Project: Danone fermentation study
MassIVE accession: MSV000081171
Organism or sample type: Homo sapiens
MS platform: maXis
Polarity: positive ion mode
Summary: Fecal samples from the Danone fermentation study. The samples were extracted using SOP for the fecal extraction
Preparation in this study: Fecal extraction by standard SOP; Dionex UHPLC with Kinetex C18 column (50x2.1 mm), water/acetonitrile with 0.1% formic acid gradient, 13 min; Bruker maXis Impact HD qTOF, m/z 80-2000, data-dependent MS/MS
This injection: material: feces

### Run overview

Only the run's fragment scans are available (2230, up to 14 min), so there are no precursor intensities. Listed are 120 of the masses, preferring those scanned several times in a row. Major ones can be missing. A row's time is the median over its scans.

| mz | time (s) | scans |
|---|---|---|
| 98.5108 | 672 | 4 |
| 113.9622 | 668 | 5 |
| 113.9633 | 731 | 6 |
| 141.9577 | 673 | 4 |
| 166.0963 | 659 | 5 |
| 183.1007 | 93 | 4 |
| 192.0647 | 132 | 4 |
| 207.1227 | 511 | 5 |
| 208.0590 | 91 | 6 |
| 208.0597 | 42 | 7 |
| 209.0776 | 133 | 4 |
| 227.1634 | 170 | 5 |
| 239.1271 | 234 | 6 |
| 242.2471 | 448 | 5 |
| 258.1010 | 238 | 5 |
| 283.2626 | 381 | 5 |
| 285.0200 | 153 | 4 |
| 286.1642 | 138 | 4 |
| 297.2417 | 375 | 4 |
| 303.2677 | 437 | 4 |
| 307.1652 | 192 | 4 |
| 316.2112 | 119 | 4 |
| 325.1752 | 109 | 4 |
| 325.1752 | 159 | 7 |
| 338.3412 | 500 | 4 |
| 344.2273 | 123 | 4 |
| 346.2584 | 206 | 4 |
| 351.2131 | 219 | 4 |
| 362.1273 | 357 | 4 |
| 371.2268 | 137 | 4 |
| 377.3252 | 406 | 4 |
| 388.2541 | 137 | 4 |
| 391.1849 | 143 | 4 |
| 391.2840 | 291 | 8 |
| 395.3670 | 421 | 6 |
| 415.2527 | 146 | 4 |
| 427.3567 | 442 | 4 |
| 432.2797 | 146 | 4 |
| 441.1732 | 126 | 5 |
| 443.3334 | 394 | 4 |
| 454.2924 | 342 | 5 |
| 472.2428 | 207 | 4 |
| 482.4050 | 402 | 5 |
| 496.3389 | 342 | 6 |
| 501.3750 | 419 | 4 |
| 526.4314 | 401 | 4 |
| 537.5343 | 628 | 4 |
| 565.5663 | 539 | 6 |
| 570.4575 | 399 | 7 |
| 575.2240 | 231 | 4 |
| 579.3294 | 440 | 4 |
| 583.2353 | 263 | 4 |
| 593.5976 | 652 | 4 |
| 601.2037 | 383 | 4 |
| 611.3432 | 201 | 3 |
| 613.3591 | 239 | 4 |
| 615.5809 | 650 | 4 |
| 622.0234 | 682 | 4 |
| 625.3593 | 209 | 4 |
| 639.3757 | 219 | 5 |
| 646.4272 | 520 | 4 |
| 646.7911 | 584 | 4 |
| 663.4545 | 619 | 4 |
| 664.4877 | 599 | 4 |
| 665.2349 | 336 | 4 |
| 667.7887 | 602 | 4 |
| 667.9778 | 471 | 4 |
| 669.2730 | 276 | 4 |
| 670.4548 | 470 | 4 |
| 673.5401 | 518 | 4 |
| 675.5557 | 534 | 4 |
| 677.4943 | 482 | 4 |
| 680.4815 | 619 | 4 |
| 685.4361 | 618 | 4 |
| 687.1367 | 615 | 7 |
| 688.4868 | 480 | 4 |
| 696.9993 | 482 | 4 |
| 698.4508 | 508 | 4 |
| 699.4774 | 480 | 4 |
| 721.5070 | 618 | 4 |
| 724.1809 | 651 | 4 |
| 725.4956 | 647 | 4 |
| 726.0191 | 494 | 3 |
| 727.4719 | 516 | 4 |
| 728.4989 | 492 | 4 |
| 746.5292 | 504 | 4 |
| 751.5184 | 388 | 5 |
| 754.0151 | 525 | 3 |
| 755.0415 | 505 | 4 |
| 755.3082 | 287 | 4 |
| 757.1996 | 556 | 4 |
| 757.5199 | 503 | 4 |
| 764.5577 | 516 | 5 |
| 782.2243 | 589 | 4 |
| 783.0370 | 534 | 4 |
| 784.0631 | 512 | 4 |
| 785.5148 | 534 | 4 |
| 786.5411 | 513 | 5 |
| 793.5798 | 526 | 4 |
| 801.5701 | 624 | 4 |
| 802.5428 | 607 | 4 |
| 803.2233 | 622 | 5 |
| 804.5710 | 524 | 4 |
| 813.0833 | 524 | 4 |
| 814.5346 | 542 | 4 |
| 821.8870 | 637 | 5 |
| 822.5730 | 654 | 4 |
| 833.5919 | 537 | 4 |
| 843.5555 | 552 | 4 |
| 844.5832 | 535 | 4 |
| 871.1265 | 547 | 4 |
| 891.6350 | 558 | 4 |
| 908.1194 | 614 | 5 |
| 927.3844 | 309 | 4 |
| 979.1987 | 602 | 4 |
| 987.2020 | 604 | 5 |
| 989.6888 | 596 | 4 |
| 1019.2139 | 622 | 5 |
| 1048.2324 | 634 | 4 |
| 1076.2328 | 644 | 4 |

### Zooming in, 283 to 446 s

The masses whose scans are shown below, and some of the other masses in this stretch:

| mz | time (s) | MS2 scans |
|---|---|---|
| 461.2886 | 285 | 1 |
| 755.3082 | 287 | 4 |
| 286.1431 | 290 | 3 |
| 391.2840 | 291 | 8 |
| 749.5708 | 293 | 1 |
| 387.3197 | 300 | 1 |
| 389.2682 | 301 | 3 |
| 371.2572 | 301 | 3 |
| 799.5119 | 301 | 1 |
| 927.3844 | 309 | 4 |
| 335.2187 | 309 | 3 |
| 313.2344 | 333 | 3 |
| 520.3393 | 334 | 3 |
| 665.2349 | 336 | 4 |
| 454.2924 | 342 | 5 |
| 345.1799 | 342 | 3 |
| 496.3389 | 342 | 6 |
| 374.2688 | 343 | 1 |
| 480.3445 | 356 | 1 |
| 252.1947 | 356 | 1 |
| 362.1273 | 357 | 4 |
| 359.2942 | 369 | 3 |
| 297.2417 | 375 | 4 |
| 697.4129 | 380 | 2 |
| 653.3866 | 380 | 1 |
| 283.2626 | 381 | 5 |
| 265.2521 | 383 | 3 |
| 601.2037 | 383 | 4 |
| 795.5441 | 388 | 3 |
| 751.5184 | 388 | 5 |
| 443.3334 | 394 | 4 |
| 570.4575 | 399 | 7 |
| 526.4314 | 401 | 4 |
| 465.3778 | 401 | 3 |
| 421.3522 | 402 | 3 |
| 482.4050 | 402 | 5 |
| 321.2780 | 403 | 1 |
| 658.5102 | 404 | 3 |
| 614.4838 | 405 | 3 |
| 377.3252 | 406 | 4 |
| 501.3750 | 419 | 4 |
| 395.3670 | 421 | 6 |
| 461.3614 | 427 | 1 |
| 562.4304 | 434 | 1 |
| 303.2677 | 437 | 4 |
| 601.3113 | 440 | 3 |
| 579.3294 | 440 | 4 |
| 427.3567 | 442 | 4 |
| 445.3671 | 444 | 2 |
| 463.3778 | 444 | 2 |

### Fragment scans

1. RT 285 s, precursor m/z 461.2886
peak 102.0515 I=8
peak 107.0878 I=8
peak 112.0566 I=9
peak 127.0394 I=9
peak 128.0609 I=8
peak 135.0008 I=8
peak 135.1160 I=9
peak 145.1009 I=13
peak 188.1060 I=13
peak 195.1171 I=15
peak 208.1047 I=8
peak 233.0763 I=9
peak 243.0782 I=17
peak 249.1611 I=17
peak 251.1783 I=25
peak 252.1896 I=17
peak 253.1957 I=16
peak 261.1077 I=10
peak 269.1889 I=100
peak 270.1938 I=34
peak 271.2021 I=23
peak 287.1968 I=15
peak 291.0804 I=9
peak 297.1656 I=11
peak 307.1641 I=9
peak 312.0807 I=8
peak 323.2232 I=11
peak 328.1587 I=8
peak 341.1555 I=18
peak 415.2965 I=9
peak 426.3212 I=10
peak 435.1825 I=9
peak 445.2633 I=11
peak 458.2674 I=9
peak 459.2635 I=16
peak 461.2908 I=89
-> Small ions: 145.1009 C11H13+, 135.1160 C10H15+. No formula scored well. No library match.

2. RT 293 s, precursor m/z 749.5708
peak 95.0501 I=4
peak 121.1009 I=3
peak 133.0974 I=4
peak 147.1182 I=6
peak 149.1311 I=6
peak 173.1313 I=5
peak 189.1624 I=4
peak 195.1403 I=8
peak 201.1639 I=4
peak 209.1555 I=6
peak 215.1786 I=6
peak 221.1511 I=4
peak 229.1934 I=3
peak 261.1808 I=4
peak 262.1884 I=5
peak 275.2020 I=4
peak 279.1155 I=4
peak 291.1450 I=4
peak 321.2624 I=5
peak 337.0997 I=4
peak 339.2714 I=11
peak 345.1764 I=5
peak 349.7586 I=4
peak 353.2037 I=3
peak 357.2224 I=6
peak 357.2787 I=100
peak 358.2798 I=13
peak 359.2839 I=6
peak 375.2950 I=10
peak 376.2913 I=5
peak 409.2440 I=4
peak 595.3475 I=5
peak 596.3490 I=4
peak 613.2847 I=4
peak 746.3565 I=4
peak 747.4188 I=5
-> Best ion formula, uncertain: C48H77O6+. (p = 0.82).
Assigned peaks:
357.2787 = C24H37O2+
357.2224 = C19H33O6+
321.2624 = C17H37O5+
279.1155 = C22H15+
215.1786 = C16H23+
201.1639 = C15H21+
173.1313 = C13H17+
149.1311 = C11H17+

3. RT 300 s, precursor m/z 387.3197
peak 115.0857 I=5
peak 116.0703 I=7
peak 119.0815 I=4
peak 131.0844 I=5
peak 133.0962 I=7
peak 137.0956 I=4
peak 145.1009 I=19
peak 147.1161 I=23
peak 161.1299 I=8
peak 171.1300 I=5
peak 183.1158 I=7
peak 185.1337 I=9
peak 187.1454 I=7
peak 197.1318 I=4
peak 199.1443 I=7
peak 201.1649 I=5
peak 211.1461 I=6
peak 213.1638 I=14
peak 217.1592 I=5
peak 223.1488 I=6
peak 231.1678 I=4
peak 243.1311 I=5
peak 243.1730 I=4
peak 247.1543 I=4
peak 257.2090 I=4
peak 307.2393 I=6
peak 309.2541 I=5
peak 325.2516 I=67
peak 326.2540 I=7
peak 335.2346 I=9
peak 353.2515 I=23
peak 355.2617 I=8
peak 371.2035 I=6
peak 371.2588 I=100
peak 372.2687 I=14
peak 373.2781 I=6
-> Best ion formula, uncertain: C21H43N2O4+. This scan alone may not settle the call. Much of the strong signal is not assigned to this ion.

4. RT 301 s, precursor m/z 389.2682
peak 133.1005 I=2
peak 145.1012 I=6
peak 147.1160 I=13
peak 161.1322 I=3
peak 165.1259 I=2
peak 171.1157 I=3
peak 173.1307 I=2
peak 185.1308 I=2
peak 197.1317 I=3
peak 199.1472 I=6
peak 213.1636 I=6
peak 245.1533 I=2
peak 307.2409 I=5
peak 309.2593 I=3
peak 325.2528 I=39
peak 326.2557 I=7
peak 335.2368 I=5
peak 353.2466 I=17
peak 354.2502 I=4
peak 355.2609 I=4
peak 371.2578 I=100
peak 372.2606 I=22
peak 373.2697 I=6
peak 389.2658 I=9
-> Tentatively 3,12-Diketocholanic acid, CC(CCC(=O)O)C1CCC2C3CCC4CC(=O)CCC4(C)C3CC(=O)C12C or a related isomer (C24H36O4, [M+H]+). (p = 0.51). Likely class: Steroids and steroid derivatives.
Assigned peaks:
389.2658 = precursor
371.2578 = C24H35O3+
353.2466 = C24H33O2+
335.2368 = C24H31O+
325.2528 = C23H33O+
307.2409 = C23H31+
213.1636 = C16H21+
199.1472 = C15H19+
147.1160 = C11H15+
145.1012 = C11H13+
Chance of each structure for C24H36O4 [M+H]+:
3,12-Diketocholanic acid, CC(CCC(=O)O)C1CCC2C3CCC4CC(=O)CCC4(C)C3CC(=O)C12C 32%
7,12-Dioxo-5beta-cholan-24-oic acid, CC(CCC(=O)O)C1CCC2C3C(=O)CC4CCCCC4(C)C3CC(=O)C12C 5%
other 63%

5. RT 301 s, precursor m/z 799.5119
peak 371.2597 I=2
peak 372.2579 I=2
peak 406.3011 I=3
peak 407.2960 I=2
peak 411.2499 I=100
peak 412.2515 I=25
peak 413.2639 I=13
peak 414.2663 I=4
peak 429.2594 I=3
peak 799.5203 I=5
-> Comes out with scan 4, and together they fit one molecule, C24H36O4, as [M+H]+ there and [2M+Na]+ here. The ion is then C48H72NaO8+.

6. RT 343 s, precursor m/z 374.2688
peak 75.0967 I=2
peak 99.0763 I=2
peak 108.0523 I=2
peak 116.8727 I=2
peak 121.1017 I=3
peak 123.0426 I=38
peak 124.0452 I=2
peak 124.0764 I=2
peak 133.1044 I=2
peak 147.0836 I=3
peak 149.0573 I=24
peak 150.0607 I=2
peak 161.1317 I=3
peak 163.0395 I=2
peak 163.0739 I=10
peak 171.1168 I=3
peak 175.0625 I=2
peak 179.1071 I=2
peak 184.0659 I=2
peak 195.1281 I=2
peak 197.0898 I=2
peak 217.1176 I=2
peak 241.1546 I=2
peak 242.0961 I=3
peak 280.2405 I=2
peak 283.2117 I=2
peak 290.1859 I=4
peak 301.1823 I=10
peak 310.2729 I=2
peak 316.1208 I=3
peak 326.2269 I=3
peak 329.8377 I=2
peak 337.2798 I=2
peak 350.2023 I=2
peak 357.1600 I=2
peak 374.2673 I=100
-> The ion is C23H36NO3+. (p = 0.93).
Assigned peaks:
374.2673 = precursor
290.1859 = C18H26O3+•
171.1168 = C13H15+
163.0739 = C10H11O2+
161.1317 = C12H17+
123.0426 = C7H7O2+

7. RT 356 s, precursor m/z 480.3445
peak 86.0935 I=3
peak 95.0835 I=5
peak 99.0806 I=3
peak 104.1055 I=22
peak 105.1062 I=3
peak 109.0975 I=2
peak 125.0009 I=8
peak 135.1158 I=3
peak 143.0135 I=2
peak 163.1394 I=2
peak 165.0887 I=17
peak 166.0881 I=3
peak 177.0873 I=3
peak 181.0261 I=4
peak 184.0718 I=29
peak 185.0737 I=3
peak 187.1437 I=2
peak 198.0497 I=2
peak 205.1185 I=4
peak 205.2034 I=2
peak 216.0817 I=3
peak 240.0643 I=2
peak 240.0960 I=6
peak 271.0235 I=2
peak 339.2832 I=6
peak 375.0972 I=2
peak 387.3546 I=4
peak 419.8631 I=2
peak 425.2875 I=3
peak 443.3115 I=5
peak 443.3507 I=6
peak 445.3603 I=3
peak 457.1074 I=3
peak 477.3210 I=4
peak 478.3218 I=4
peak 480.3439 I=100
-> C24H51NO6P+; most likely C24H50NO6P as [M+H]+. No structure assigned. (p = 0.79). Likely class: Glycerophospholipids.
Assigned peaks:
480.3439 = precursor
240.0960 = C8H19NO5P+
184.0718 = C5H15NO4P+
165.0887 = C10H13O2+
135.1158 = C10H15+
104.1055 = C5H14NO+
99.0806 = C6H11O+

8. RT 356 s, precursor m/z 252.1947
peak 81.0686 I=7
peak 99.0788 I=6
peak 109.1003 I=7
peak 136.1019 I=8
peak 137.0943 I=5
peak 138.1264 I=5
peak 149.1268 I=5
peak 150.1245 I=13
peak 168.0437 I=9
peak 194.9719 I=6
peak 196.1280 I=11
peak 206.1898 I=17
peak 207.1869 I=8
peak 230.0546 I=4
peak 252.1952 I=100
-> The ion is C15H26NO2+.

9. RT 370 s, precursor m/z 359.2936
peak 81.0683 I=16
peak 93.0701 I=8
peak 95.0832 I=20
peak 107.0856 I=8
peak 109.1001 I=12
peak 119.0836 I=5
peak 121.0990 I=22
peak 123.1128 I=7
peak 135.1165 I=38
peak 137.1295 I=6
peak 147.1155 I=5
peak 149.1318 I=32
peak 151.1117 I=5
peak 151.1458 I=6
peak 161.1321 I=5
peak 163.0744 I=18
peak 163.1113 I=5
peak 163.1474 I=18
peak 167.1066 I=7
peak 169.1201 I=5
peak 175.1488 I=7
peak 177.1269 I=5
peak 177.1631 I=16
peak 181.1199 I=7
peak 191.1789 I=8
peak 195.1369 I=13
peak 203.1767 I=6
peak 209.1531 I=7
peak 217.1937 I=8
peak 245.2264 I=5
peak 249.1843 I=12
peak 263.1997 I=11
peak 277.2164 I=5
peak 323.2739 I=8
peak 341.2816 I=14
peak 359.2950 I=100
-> The ion is C24H39O2+. (p = 1.00). Likely class: Steroids and steroid derivatives.
Assigned peaks:
359.2950 = precursor
341.2816 = C24H37O+
277.2164 = C18H29O2+
263.1997 = C17H27O2+
249.1843 = C16H25O2+
245.2264 = C18H29+
217.1937 = C16H25+
209.1531 = C13H21O2+
203.1767 = C15H23+
195.1369 = C12H19O2+
191.1789 = C14H23+
181.1199 = C11H17O2+
177.1631 = C13H21+
177.1269 = C12H17O+
169.1201 = C10H17O2+
167.1066 = C10H15O2+
163.1474 = C12H19+
163.1113 = C11H15O+
163.0744 = C10H11O2+
161.1321 = C12H17+
151.1117 = C10H15O+
149.1318 = C11H17+
147.1155 = C11H15+
135.1165 = C10H15+
119.0836 = C9H11+
109.1001 = C8H13+
107.0856 = C8H11+
93.0701 = C7H9+
81.0683 = C6H9+

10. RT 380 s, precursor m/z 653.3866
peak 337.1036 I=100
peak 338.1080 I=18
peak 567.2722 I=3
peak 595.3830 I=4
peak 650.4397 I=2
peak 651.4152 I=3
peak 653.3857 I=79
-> Ranked ion formulas (unconfirmed): C35H57O11+ 0.16. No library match.

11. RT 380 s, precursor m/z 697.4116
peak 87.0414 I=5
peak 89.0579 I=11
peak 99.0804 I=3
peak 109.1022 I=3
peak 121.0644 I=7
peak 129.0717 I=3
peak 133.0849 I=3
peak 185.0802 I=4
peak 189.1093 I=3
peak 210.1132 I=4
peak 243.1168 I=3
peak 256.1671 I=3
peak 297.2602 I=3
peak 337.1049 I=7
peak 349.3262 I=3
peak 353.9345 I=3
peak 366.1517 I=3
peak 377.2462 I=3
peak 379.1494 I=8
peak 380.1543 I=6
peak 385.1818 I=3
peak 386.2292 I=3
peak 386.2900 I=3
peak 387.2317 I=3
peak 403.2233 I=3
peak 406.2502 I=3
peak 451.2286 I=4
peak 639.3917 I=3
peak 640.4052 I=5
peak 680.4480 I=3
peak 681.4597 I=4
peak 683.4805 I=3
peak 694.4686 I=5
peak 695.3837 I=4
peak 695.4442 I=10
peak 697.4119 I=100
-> Small ions: 99.0804 C6H11O+, 89.0579 C4H9O2+. No formula scored well. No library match.

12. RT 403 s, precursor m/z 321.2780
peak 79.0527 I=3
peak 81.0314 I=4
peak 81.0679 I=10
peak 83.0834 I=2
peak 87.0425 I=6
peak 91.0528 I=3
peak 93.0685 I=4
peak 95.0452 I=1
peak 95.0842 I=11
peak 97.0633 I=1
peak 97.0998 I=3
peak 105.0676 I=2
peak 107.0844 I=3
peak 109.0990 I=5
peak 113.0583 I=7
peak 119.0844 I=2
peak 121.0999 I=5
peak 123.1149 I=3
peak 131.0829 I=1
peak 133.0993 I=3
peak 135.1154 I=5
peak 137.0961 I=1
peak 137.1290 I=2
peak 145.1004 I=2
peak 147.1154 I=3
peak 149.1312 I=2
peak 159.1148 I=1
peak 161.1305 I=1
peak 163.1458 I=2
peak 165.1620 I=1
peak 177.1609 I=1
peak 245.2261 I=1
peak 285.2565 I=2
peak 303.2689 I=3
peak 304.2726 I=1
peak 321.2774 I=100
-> The ion is C21H37O2+. (p = 1.00).
Assigned peaks:
321.2774 = precursor
285.2565 = C21H33+
245.2261 = C18H29+
165.1620 = C12H21+
163.1458 = C12H19+
161.1305 = C12H17+
159.1148 = C12H15+
149.1312 = C11H17+
147.1154 = C11H15+
145.1004 = C11H13+
137.0961 = C9H13O+
135.1154 = C10H15+
133.0993 = C10H13+
123.1149 = C9H15+
121.0999 = C9H13+
119.0844 = C9H11+
113.0583 = C6H9O2+
107.0844 = C8H11+
97.0998 = C7H13+
97.0633 = C6H9O+
95.0842 = C7H11+
93.0685 = C7H9+
91.0528 = C7H7+
87.0425 = C4H7O2+
79.0527 = C6H7+

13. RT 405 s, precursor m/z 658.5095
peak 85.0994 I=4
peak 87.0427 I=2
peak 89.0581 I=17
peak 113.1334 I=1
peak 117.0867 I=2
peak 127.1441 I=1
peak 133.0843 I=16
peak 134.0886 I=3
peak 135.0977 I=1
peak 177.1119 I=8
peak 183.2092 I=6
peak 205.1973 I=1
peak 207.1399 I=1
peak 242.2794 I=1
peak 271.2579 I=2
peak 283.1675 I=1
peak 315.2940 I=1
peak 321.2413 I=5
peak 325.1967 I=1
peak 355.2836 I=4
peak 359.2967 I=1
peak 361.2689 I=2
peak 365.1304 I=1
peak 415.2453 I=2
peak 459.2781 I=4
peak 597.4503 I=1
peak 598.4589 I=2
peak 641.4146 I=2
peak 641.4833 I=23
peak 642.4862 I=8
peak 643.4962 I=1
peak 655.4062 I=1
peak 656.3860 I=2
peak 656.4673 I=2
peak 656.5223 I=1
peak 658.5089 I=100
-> Tentatively C13-Alcohol-10-ethoxylate, CCCCCCCCCCCCCOCCOCCOCCOCCOCCOCCOCCOCCOCCOCCO or a related isomer (C33H68O11, [M+NH4]+). (p = 0.52). Likely class: Organooxygen compounds.
Assigned peaks:
658.5089 = precursor
641.4833 = C33H69O11+
597.4503 = C31H65O10+
459.2781 = C20H43O11+
361.2689 = C23H37O3+
355.2836 = C21H39O4+
325.1967 = C18H29O5+
321.2413 = C20H33O3+
283.1675 = C19H23O2+
183.2092 = C13H27+
177.1119 = C8H17O4+
133.0843 = C6H13O3+
89.0581 = C4H9O2+
87.0427 = C4H7O2+
85.0994 = C6H13+
Chance of each structure for C33H68O11 [M+NH4]+:
C13-Alcohol-10-ethoxylate, CCCCCCCCCCCCCOCCOCCOCCOCCOCCOCCOCCOCCOCCOCCO 40%
CC(C)CCCCCCCCCCOCCOCCOCCOCCOCCOCCOCCOCCOCCOCCO 7%
other 53%

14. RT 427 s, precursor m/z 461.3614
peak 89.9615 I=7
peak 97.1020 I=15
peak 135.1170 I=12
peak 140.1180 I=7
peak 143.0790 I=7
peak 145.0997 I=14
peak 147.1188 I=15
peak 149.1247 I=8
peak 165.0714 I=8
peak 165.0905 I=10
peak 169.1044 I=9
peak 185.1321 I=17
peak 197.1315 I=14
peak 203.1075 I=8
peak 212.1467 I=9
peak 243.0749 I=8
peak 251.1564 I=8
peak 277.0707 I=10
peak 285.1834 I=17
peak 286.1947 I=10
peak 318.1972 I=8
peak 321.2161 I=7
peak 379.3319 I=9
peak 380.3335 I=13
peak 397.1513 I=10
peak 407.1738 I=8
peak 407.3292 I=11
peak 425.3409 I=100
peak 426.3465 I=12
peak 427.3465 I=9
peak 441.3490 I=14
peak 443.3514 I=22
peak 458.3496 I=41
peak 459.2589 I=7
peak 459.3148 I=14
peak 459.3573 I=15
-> The ion is C29H49O4+. (p = 0.96). Likely class: Steroids and steroid derivatives.
Assigned peaks:
443.3514 = C29H47O3+
425.3409 = C29H45O2+
407.3292 = C29H43O+
379.3319 = C28H43+
197.1315 = C15H17+
185.1321 = C14H17+
165.0905 = C10H13O2+
145.0997 = C11H13+
135.1170 = C10H15+

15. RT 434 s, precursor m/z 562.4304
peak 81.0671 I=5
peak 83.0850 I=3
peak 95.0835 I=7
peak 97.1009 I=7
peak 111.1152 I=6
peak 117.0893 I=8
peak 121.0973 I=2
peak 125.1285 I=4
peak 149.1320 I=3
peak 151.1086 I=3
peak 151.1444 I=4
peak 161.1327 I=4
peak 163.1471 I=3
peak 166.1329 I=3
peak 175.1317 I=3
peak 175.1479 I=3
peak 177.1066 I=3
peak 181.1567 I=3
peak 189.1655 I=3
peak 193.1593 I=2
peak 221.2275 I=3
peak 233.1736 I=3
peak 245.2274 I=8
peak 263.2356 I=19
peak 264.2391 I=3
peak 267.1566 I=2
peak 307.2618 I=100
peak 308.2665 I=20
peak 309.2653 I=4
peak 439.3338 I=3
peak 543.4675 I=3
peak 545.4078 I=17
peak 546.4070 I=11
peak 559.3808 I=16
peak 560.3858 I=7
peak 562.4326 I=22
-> Best ion formula, uncertain: C30H60NO8+. (p = 0.80).
Assigned peaks:
562.4326 = precursor
307.2618 = C20H35O2+
263.2356 = C18H31O+
117.0893 = C6H13O2+
111.1152 = C8H15+
97.1009 = C7H13+

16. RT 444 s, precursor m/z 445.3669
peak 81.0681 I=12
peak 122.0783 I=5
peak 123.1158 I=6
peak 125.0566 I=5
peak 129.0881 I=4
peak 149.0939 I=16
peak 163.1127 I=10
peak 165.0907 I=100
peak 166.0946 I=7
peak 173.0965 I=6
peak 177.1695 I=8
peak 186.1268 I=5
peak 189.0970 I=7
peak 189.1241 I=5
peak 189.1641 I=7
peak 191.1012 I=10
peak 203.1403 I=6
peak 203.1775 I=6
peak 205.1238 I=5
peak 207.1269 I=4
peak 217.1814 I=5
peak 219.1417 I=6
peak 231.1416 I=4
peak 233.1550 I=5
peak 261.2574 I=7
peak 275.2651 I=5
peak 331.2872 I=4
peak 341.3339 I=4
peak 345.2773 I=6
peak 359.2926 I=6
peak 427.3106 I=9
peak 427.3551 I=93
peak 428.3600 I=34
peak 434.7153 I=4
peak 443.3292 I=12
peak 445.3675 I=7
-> The ion is C29H49O3+. (p = 0.98). Likely class: Prenol lipids.
Assigned peaks:
445.3675 = precursor
427.3551 = C29H47O2+
359.2926 = C24H39O2+
345.2773 = C23H37O2+
261.2574 = C19H33+
203.1775 = C15H23+
203.1403 = C14H19O+
165.0907 = C10H13O2+
149.0939 = C10H13O+
123.1158 = C9H15+
81.0681 = C6H9+

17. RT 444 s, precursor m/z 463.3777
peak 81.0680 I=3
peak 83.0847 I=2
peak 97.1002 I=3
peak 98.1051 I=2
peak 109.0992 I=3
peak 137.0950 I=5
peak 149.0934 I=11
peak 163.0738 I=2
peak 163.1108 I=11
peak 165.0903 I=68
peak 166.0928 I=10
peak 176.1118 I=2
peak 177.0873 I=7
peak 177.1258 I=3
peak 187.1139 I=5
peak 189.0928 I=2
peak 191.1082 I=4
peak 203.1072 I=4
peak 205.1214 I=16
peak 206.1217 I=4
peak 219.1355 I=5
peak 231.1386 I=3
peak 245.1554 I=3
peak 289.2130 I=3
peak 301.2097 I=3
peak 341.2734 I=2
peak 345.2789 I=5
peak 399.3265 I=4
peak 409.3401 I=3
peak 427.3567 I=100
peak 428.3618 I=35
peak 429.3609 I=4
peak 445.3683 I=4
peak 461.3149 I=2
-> Tentatively Cc1c(C)c2c(c(C)c1O)CCC(C)(CCCC(C)CCCC(C)(O)CCCC(C)(C)O)O2 or a related isomer (C29H50O4, [M+H]+). (p = 0.51). Likely class: Prenol lipids.
Assigned peaks:
427.3567 = C29H47O2+
345.2789 = C23H37O2+
219.1355 = C14H19O2+
205.1214 = C13H17O2+
165.0903 = C10H13O2+
163.1108 = C11H15O+
137.0950 = C9H13O+
Chance of each structure for C29H50O4 [M+H]+:
Cc1c(C)c2c(c(C)c1O)CCC(C)(CCCC(C)CCCC(C)(O)CCCC(C)(C)O)O2 37%
CC1=C(C)C(=O)C(CCC(C)(O)CCCC(C)CCCC(C)CCCC(C)(C)O)=C(C)C1=O 10%
Cc1c(C)c2c(c(C)c1O)CCC(C)(CCCC(C)CC(O)CC(C)CCCC(C)(C)O)O2 9%
Cc1c(C)c2c(c(C)c1O)CC(O)C(C)(CCCC(C)CCCC(C)CCCC(C)CO)O2 (in silico) 4%
other 40%

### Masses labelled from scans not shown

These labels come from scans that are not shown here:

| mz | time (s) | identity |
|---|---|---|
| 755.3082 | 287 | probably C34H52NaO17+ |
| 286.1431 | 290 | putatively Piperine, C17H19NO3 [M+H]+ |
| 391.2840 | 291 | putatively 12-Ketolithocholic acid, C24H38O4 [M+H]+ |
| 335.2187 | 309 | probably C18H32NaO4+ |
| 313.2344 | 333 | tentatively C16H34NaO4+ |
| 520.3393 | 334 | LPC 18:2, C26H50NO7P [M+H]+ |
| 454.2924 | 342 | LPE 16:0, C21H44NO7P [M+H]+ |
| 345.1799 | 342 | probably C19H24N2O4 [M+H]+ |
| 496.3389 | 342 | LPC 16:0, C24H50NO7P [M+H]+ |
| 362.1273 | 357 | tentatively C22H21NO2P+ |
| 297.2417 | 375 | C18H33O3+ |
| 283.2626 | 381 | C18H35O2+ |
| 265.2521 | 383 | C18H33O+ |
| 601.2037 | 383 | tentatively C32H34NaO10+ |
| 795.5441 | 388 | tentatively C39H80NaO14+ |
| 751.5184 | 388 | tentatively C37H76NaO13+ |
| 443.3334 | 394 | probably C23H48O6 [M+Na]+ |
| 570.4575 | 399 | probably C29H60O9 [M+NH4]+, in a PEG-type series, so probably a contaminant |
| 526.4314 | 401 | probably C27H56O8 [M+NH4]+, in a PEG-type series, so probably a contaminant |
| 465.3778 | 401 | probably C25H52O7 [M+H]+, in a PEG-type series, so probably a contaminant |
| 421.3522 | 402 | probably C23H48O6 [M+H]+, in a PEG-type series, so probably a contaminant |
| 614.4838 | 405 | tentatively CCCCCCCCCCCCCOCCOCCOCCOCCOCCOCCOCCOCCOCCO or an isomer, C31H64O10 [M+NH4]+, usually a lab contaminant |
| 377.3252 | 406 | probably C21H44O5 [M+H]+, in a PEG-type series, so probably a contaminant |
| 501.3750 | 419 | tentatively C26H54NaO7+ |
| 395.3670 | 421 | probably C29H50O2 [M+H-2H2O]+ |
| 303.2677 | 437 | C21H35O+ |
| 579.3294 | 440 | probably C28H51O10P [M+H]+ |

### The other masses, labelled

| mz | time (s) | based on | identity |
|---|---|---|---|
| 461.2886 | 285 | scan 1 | no label |
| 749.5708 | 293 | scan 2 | tentatively C48H77O6+ |
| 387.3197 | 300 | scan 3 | tentatively C21H43N2O4+ (the spectrum may be mixed) |
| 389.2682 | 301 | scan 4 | tentatively 3,12-Diketocholanic acid or an isomer, C24H36O4 [M+H]+ |
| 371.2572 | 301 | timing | probably [M+H-H2O]+ of the molecule that gives 389.2682 (tentatively 3,12-Diketocholanic acid or an isomer) |
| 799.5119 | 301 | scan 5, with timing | probably [2M+Na]+ of the molecule that gives 389.2682 (tentatively 3,12-Diketocholanic acid or an isomer) |
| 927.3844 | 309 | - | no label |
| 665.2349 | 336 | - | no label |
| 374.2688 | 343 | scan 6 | C23H36NO3+ |
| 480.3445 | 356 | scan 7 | probably C24H50NO6P [M+H]+ |
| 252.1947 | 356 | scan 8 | probably C15H26NO2+ |
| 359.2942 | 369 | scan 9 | C24H39O2+ |
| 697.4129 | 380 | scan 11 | no label |
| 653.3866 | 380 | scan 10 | no label |
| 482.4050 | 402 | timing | probably [M+NH4]+ of the molecule that gives 465.3778 (C25H52O7), in a PEG-type series, so probably a contaminant |
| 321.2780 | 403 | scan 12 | C21H37O2+ |
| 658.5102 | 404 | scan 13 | tentatively C13-Alcohol-10-ethoxylate or an isomer, C33H68O11 [M+NH4]+, usually a lab contaminant |
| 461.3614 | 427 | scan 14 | C29H49O4+ |
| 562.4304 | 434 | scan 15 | tentatively C30H60NO8+ |
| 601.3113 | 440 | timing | probably [M+Na]+ of the molecule that gives 579.3294 (C28H51O10P) |
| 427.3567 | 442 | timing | probably [M+H-2H2O]+ of the molecule that gives 463.3778 (C29H50O4) |
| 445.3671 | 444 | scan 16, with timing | probably [M+H-H2O]+ of the molecule that gives 463.3778 (C29H50O4) |
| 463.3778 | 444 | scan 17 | tentatively Cc1c(C)c2c(c(C)c1O)CCC(C)(CCCC(C)CCCC(C)(O)CCCC(C)(C)O)O2 or an isomer, C29H50O4 [M+H]+ |

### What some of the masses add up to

- At 301 s, 3 masses probably come from one molecule, tentatively 3,12-Diketocholanic acid or an isomer (C24H36O4): 389.2682 [M+H]+, 371.2572 [M+H-H2O]+ and 799.5119 [2M+Na]+.
- At 401 s, 2 masses probably come from one molecule, C25H52O7, in a PEG-type series, so probably a contaminant: 465.3778 [M+H]+ and 482.4050 [M+NH4]+.
- At 440 s, 2 masses probably come from one molecule, C28H51O10P: 579.3294 [M+H]+ and 601.3113 [M+Na]+.
- At 444 s, 3 masses probably come from one molecule, tentatively Cc1c(C)c2c(c(C)c1O)CCC(C)(CCCC(C)CCCC(C)(O)CCCC(C)(C)O)O2 or an isomer (C29H50O4): 463.3778 [M+H]+, 445.3671 [M+H-H2O]+ and 427.3567 [M+H-2H2O]+.